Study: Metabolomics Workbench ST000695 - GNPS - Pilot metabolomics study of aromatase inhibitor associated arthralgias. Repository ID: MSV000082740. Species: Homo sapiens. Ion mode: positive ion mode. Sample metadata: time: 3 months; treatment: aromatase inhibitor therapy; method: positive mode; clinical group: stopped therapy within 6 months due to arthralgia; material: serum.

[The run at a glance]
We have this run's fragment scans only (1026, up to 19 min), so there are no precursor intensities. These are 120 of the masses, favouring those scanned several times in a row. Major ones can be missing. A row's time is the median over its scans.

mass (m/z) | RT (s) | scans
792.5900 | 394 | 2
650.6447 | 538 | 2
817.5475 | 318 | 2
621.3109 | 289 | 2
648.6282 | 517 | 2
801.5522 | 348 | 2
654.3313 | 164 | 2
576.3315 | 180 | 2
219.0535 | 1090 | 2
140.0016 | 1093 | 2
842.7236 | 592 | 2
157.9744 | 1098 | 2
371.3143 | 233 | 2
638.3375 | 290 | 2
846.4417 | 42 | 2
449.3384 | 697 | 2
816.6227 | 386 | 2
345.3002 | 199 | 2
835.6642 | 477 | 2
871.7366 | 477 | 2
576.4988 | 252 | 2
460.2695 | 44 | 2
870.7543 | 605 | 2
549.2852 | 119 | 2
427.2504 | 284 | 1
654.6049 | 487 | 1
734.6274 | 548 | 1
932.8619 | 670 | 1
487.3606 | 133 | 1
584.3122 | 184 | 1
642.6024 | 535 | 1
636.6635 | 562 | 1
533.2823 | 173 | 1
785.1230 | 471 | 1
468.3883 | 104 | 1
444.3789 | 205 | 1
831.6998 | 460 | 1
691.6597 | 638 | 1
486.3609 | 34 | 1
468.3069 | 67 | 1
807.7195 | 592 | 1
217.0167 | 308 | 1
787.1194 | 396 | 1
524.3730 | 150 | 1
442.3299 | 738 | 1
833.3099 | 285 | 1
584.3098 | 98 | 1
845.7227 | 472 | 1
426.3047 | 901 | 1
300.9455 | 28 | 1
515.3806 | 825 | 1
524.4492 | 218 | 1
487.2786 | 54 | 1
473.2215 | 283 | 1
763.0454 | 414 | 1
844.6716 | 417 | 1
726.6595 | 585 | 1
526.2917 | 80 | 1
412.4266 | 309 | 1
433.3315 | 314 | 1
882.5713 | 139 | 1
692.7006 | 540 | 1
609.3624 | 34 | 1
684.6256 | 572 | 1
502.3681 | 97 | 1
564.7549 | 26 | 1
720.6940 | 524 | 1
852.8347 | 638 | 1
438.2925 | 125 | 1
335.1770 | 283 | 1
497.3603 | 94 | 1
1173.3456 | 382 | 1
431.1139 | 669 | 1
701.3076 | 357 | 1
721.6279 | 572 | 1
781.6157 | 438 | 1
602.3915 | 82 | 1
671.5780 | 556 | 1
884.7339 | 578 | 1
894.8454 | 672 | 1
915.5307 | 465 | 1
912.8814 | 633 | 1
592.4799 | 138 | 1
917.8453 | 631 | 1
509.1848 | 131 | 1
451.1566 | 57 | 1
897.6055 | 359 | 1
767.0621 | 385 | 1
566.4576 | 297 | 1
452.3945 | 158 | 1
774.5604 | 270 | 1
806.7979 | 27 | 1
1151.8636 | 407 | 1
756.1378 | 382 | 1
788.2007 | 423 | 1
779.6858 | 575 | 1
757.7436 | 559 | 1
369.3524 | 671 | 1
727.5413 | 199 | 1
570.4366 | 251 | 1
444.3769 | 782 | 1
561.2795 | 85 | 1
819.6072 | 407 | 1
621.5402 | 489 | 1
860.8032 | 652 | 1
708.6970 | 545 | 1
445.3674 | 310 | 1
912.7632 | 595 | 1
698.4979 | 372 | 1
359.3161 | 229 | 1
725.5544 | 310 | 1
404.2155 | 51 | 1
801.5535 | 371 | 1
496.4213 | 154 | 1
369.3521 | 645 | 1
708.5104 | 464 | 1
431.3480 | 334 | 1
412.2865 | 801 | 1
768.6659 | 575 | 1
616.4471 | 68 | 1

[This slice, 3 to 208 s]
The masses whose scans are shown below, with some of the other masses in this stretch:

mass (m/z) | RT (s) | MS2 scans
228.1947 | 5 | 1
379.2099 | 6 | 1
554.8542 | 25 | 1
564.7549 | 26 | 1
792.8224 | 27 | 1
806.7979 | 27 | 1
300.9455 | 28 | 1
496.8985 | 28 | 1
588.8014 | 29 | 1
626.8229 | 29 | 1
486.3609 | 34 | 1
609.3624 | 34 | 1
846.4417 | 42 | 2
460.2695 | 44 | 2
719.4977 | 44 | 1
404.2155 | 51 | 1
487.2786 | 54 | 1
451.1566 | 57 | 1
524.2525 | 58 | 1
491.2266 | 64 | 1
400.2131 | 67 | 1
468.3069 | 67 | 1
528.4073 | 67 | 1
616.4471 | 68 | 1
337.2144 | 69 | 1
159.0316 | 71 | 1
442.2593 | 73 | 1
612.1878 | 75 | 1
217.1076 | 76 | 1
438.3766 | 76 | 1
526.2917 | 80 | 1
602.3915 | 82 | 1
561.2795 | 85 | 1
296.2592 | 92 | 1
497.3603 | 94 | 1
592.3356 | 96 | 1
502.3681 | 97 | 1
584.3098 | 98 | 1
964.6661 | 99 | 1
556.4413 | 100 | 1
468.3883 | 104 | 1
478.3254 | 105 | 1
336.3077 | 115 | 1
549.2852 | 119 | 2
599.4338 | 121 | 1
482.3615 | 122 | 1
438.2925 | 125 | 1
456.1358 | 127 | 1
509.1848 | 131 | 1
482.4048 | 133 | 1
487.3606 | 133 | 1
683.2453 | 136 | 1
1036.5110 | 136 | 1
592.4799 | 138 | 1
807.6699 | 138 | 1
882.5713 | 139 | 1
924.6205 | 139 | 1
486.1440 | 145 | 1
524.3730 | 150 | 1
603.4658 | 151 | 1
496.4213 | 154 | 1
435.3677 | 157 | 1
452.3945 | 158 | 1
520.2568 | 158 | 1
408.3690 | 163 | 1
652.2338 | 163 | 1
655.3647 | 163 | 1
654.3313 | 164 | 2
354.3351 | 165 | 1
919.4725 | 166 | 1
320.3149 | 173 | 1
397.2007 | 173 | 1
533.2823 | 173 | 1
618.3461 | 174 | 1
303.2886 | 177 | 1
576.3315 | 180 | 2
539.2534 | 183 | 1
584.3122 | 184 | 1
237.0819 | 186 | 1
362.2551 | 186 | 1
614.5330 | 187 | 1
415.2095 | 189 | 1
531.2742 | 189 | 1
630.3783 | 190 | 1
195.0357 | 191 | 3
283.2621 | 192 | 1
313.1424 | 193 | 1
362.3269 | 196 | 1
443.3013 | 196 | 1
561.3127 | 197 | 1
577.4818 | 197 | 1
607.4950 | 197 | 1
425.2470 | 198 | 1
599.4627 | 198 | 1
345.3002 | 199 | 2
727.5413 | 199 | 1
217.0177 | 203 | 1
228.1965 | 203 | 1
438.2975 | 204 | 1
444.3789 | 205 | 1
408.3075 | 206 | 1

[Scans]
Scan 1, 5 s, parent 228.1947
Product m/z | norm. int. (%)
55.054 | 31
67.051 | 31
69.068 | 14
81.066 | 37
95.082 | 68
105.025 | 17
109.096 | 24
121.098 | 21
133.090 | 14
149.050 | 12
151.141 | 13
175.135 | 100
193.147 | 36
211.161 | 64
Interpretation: Ion formula C13H26NO2+; adduct and structure open. A better scan would help confirm this.

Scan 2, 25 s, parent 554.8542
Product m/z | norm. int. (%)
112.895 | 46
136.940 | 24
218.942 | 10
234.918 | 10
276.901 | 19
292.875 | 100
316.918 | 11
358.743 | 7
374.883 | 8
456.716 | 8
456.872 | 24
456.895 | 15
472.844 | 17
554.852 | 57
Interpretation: Reads as inorganic or metal-containing ion.

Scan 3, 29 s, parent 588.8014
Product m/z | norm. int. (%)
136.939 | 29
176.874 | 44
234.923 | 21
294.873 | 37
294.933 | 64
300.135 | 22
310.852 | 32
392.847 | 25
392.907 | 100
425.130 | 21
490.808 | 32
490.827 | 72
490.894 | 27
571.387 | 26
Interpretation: Reads as inorganic or metal-containing ion. A better scan would help confirm this.

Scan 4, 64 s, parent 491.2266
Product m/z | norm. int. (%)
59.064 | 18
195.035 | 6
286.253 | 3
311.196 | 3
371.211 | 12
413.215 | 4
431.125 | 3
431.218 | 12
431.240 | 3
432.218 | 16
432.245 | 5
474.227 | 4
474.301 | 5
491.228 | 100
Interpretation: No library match. Formula: undetermined.

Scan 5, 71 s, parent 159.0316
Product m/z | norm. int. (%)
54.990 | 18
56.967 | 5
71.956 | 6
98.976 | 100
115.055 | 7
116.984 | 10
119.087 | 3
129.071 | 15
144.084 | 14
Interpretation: Reads as inorganic or metal-containing ion.

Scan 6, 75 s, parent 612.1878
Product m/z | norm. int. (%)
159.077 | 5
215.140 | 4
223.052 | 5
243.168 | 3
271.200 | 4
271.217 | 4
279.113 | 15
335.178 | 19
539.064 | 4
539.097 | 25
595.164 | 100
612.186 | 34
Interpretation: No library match. Candidate ion formulas, none certain: C22H34N3O17+, score 0.66. If C22H34N3O17+: peaks explained: 595.164 C22H31N2O17+, 539.097 C18H23N2O17+, 335.178 C21H23N2O2+, 279.113 C17H15N2O2+, 223.052 C13H7N2O2+, 159.077 C6H11N2O3+. Mass differences fit NH3 to 595.164.

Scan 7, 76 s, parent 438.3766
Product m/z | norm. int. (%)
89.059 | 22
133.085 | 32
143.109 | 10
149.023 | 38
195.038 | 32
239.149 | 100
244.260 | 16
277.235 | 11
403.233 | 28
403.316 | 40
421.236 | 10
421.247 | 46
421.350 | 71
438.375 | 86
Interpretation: Ion formula probably C23H52NO6+. This spectrum alone may not be enough to confirm it.

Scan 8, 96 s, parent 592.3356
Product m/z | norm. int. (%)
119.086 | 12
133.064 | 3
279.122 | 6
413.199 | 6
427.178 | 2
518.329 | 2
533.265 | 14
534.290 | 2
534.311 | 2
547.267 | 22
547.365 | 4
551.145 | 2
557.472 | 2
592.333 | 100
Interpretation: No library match. Formula: undetermined. Mass differences fit C3H9N to 533.265. Low-mass fragments fit 119.086 C9H11+.

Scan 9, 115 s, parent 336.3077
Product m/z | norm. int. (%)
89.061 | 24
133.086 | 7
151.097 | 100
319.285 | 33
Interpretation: [M+NH4]+ of C18H38O4; probably Triethylene Glycol Monododecyl Ether, CCCCCCCCCCCCOCCOCCOCCO or a near isomer. Class: Organooxygen compounds.
Peak formulas, by exact mass:
  m/z 151.097 C6H15O4+
  m/z 319.285 C18H39O4+ loss of NH3

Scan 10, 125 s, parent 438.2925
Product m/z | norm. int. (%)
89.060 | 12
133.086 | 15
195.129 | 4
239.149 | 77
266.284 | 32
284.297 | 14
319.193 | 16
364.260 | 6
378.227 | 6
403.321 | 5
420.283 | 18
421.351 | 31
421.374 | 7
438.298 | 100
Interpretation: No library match. Formula: undetermined. Mass differences fit H2O to 420.283. Low-mass fragments fit 89.060 C4H9O2+.

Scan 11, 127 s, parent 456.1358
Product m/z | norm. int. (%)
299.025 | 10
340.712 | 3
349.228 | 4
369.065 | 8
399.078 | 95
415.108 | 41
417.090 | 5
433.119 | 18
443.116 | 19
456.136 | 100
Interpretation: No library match. Candidate ion formulas, none certain: C16H26NO14+, score 0.33.

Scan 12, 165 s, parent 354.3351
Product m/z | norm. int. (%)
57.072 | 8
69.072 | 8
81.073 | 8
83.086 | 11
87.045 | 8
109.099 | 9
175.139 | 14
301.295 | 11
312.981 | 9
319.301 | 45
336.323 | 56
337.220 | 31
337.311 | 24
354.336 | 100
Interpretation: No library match. Formula: undetermined. Mass differences fit NH3 to 337.311, H2O + NH3 to 319.301. Low-mass fragments fit 87.045 C4H7O2+, 83.086 C6H11+.

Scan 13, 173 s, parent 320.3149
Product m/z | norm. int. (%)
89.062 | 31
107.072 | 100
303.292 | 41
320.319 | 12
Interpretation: Ion formula C18H42NO3+; adduct and structure open.

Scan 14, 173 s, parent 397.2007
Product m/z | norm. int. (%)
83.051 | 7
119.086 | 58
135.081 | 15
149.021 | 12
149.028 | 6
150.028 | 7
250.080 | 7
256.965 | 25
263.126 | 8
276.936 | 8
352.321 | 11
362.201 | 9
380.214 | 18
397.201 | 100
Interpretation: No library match. Formula: undetermined. Low-mass fragments fit 119.086 C9H11+.

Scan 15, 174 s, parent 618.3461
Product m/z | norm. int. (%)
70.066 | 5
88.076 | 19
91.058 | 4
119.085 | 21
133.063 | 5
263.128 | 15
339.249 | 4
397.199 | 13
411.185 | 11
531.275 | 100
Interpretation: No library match. Formula: undetermined. Low-mass fragments fit 88.076 C4H10NO+, 70.066 C4H8N+.

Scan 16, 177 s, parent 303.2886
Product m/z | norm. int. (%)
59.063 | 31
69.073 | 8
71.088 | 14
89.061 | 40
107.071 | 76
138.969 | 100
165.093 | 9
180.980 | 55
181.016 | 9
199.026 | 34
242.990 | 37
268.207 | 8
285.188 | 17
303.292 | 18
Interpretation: Ion formula probably C18H39O3+. A better scan would help confirm this.

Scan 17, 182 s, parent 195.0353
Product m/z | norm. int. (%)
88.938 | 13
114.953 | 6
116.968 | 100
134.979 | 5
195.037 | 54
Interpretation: Reads as inorganic or metal-containing ion.

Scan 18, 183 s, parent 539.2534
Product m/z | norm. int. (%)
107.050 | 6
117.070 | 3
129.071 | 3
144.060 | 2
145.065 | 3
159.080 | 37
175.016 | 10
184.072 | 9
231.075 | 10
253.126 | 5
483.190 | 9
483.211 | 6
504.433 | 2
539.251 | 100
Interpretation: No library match. Formula: undetermined. Mass differences fit C4H8 to 483.190. Low-mass fragments fit 129.071 C10H9+.

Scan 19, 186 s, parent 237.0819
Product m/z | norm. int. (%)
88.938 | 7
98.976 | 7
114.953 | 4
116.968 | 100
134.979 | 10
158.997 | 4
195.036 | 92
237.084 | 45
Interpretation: Reads as inorganic or metal-containing ion.

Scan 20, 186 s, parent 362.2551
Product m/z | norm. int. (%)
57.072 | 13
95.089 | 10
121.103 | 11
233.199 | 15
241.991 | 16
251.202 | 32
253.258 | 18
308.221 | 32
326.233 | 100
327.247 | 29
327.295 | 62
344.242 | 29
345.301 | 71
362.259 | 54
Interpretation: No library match. Formula: undetermined.

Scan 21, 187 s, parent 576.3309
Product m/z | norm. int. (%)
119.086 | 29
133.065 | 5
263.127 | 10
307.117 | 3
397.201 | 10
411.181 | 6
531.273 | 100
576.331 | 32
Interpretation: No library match. Candidate ion formulas, none certain: C28H51NO9P+, score 0.27; C35H46NO6+, score 0.17. Mass differences fit C2H7N to 531.273. Low-mass fragments fit 119.086 C9H11+.

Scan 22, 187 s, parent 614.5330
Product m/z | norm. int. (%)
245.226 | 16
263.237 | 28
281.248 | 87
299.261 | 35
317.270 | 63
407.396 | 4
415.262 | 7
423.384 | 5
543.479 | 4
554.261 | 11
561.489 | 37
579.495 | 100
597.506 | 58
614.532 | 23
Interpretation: Likely formula C36H68O6 ([M+NH4]+, ion C36H72NO6+).
Peak formulas, by exact mass:
  m/z 245.226 C18H29+
  m/z 263.237 C18H31O+
  m/z 281.248 C18H33O2+
  m/z 299.261 C18H35O3+
  m/z 317.270 C18H37O4+
  m/z 423.384 C27H51O3+
  m/z 543.479 C36H63O3+
  m/z 561.489 C36H65O4+ loss of 2 H2O + NH3
  m/z 579.495 C36H67O5+ loss of H2O + NH3
  m/z 597.506 C36H69O6+ loss of NH3
  m/z 614.532 C36H72NO6+ precursor

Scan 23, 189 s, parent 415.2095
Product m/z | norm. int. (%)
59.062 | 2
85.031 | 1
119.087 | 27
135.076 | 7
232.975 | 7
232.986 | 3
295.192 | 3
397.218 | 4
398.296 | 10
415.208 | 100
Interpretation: Ion formula probably C22H32NaO6+.
Peak formulas, by exact mass:
  m/z 119.087 C9H11+
  m/z 295.192 C17H27O4+
  m/z 415.208 C22H32NaO6+ precursor

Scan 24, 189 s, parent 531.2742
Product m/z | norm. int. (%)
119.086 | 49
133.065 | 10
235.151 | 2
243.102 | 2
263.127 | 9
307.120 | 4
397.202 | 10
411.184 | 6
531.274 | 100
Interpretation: Ion formula probably C33H39O6+. Another ion of the same compound would help confirm this.
Peak formulas, by exact mass:
  m/z 119.086 C9H11+
  m/z 133.065 C9H9O+
  m/z 263.127 C15H19O4+
  m/z 307.120 C16H19O6+
  m/z 397.202 C24H29O5+
  m/z 411.184 C24H27O6+
  m/z 531.274 C33H39O6+ precursor

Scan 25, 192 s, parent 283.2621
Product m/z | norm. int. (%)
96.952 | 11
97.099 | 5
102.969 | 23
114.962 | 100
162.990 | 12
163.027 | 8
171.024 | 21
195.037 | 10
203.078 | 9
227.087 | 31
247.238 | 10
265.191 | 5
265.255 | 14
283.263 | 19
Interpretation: Ion formula probably C18H35O2+. Some main peaks are unassigned, so the spectrum may be mixed.

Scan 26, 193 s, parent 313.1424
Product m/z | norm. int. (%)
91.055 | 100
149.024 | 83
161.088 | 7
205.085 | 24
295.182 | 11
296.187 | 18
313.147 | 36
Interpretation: [M+H]+ of C19H20O4; probably Benzyl butyl phthalate, CCCCOC(=O)c1ccccc1C(=O)OCc1ccccc1 or a near isomer.
Candidates for C19H20O4 [M+H]+, with the chance of each:
  Benzyl butyl phthalate, CCCCOC(=O)c1ccccc1C(=O)OCc1ccccc1 (44%)
  something else (56%)
Peak formulas, by exact mass:
  m/z 91.055 C7H7+
  m/z 149.024 C8H5O3+
  m/z 205.085 C12H13O3+
  m/z 313.147 C19H21O4+ precursor

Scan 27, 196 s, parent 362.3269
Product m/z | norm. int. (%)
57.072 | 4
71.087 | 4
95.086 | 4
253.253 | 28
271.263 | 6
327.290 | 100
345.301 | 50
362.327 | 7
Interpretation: Probably MG 17:0, C20H40O4, as [M+NH4]+.
Peak formulas, by exact mass:
  m/z 95.086 C7H11+
  m/z 253.253 C17H33O+
  m/z 271.263 C17H35O2+ loss of C3H9NO2
  m/z 327.290 C20H39O3+ loss of H2O + NH3
  m/z 345.301 C20H41O4+ loss of NH3
  m/z 362.327 C20H44NO4+ precursor

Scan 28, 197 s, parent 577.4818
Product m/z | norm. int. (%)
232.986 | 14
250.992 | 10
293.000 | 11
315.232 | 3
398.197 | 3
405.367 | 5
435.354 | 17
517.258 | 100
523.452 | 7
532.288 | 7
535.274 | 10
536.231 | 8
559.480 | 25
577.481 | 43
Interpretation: Ion formula probably C36H65O5+. Another ion of the same compound would help confirm this. Some main peaks are unassigned, so the spectrum may be mixed.

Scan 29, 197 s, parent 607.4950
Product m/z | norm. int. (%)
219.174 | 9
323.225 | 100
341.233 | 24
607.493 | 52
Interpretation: Ion formula probably C37H67O6+. A better scan would help confirm this.
Peak formulas, by exact mass:
  m/z 219.174 C15H23O+
  m/z 323.225 C19H31O4+
  m/z 341.233 C19H33O5+
  m/z 607.493 C37H67O6+ precursor

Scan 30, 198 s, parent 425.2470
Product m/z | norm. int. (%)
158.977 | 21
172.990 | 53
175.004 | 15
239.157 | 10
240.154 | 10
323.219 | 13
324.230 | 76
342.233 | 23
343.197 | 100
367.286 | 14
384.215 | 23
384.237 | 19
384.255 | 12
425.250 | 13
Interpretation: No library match. Candidate ion formulas, none certain: C22H37N2O4S+, score 0.11.

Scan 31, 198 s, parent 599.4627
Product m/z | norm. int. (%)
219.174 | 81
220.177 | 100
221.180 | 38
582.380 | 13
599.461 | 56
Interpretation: Ion formula probably C36H64NaO5+. Another ion of the same compound would help confirm this.

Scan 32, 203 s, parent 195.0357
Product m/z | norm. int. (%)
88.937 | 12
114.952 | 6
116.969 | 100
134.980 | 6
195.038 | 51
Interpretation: Reads as inorganic or metal-containing ion.

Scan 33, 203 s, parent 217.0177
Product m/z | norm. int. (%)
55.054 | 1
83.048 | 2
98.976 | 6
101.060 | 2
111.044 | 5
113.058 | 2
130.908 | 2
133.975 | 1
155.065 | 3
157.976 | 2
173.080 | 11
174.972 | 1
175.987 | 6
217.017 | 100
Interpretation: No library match. Formula: undetermined. Mass differences fit C3H6 to 174.972. Low-mass fragments fit 55.054 C4H7+.

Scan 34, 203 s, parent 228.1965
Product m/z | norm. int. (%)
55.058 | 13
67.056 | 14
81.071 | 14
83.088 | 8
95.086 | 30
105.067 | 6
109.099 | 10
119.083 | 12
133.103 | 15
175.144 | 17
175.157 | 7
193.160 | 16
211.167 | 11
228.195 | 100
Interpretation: Ion formula C13H26NO2+; adduct and structure open. A better scan would help confirm this.

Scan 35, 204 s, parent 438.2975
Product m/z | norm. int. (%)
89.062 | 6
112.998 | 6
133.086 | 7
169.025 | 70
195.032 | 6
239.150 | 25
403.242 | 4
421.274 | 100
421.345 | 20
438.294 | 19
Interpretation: Ion formula probably C21H45NO6P+. This spectrum alone may not be enough to confirm it.
Peak formulas, by exact mass:
  m/z 169.025 C4H10O5P+
  m/z 421.274 C21H42O6P+ loss of NH3

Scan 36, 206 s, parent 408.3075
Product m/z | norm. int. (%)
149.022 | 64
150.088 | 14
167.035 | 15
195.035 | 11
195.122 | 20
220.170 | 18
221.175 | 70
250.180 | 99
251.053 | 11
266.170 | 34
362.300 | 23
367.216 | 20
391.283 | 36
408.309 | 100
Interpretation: Ion formula probably C22H43NNaO4+. Another ion of the same compound would help confirm this.
Peak formulas, by exact mass:
  m/z 150.088 C7H13NNaO+
  m/z 220.170 C14H22NO+
  m/z 221.175 C11H25O4+
  m/z 250.180 C13H25NNaO2+
  m/z 391.283 C22H40NaO4+ loss of NH3
  m/z 408.309 C22H43NNaO4+ precursor

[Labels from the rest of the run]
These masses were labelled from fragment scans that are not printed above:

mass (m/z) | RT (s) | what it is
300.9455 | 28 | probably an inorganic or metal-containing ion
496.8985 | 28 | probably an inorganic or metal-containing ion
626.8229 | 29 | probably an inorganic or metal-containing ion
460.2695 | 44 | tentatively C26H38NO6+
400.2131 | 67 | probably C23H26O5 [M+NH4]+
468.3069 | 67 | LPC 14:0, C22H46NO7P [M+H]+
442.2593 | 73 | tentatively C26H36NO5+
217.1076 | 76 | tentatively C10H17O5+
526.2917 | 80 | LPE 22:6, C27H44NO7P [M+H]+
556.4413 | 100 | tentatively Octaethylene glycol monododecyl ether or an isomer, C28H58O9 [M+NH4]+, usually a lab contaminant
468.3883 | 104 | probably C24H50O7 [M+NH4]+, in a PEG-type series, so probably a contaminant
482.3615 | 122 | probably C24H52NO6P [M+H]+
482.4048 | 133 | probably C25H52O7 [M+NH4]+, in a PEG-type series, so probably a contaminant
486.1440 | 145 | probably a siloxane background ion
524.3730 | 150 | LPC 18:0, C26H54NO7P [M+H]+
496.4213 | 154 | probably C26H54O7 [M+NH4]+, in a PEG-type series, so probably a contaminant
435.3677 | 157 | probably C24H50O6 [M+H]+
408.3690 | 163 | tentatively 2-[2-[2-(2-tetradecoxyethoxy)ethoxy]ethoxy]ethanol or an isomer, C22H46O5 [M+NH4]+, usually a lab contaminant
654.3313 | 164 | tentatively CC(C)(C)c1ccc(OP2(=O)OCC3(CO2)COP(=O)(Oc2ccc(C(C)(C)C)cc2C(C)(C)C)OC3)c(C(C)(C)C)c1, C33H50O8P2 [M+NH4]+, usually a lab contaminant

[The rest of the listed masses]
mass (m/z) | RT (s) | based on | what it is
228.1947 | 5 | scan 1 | probably C13H26NO2+
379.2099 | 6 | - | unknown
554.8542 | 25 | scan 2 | probably an inorganic or metal-containing ion
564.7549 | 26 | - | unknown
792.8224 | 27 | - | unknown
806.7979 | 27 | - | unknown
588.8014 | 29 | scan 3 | probably an inorganic or metal-containing ion
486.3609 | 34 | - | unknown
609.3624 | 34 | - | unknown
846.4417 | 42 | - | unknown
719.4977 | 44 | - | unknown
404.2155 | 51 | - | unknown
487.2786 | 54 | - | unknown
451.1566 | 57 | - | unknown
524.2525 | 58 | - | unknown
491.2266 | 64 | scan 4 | unknown
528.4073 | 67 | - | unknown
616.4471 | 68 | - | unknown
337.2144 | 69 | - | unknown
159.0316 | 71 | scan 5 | probably an inorganic or metal-containing ion
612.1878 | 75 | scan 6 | unknown
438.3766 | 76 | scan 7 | tentatively C23H52NO6+
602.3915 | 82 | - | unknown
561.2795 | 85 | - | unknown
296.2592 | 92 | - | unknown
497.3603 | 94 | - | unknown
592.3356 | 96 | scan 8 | unknown
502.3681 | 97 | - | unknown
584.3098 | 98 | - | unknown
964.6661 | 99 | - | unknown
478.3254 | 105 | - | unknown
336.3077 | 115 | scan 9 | likely Triethylene Glycol Monododecyl Ether or an isomer, C18H38O4 [M+NH4]+, usually a lab contaminant
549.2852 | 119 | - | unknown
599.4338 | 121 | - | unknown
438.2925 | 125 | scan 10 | unknown
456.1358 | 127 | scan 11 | unknown
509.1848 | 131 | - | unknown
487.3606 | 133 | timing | probably [M+Na]+ of the molecule that gives 482.4048 (C25H52O7), in a PEG-type series, so probably a contaminant
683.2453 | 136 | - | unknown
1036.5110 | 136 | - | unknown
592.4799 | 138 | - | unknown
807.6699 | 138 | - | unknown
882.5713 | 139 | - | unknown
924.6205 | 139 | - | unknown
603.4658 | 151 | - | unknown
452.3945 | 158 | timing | probably [M+NH4]+ of the molecule that gives 435.3677 (C24H50O6)
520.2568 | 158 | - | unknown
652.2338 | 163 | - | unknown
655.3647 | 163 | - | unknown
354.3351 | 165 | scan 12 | unknown
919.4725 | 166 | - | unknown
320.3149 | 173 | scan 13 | probably C18H42NO3+, in a PEG-type series, so probably a contaminant
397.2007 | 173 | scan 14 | unknown
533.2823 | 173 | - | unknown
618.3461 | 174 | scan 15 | unknown
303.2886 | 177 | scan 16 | tentatively C18H39O3+
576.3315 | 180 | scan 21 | unknown
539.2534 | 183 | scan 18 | unknown
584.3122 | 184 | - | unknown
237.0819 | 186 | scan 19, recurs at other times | probably an inorganic or metal-containing ion (perhaps background, or a peak's tail)
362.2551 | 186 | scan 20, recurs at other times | unknown (perhaps background, or a peak's tail)
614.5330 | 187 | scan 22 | probably C36H68O6 [M+NH4]+
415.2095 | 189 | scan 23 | tentatively C22H32NaO6+
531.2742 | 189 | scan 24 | tentatively C33H39O6+
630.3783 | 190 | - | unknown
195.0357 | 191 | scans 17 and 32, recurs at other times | probably an inorganic or metal-containing ion (perhaps background, or a peak's tail)
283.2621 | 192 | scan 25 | tentatively C18H35O2+ (the spectrum may be mixed)
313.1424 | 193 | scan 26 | likely Benzyl butyl phthalate or an isomer, C19H20O4 [M+H]+, usually a lab contaminant
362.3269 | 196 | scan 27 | likely MG 17:0, C20H40O4 [M+NH4]+
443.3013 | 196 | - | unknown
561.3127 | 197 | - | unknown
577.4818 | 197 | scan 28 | tentatively C36H65O5+ (the spectrum may be mixed)
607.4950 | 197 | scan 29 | tentatively C37H67O6+
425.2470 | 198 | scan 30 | unknown
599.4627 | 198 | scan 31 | tentatively C36H64NaO5+
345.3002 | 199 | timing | probably [M+H]+ of the molecule that gives 362.3269 (likely MG 17:0)
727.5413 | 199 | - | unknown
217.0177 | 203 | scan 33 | unknown
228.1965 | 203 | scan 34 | probably C13H26NO2+
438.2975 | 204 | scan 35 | tentatively C21H45NO6P+
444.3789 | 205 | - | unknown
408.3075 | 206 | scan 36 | tentatively C22H43NNaO4+

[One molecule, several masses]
- At 133 s, 2 masses probably come from one molecule, C25H52O7, in a PEG-type series, so probably a contaminant: 482.4048 [M+NH4]+ and 487.3606 [M+Na]+.
- At 157 s, 2 masses probably come from one molecule, C24H50O6: 435.3677 [M+H]+ and 452.3945 [M+NH4]+.
- At 196 s, 2 masses probably come from one molecule, likely MG 17:0 (C20H40O4): 362.3269 [M+NH4]+ and 345.3002 [M+H]+.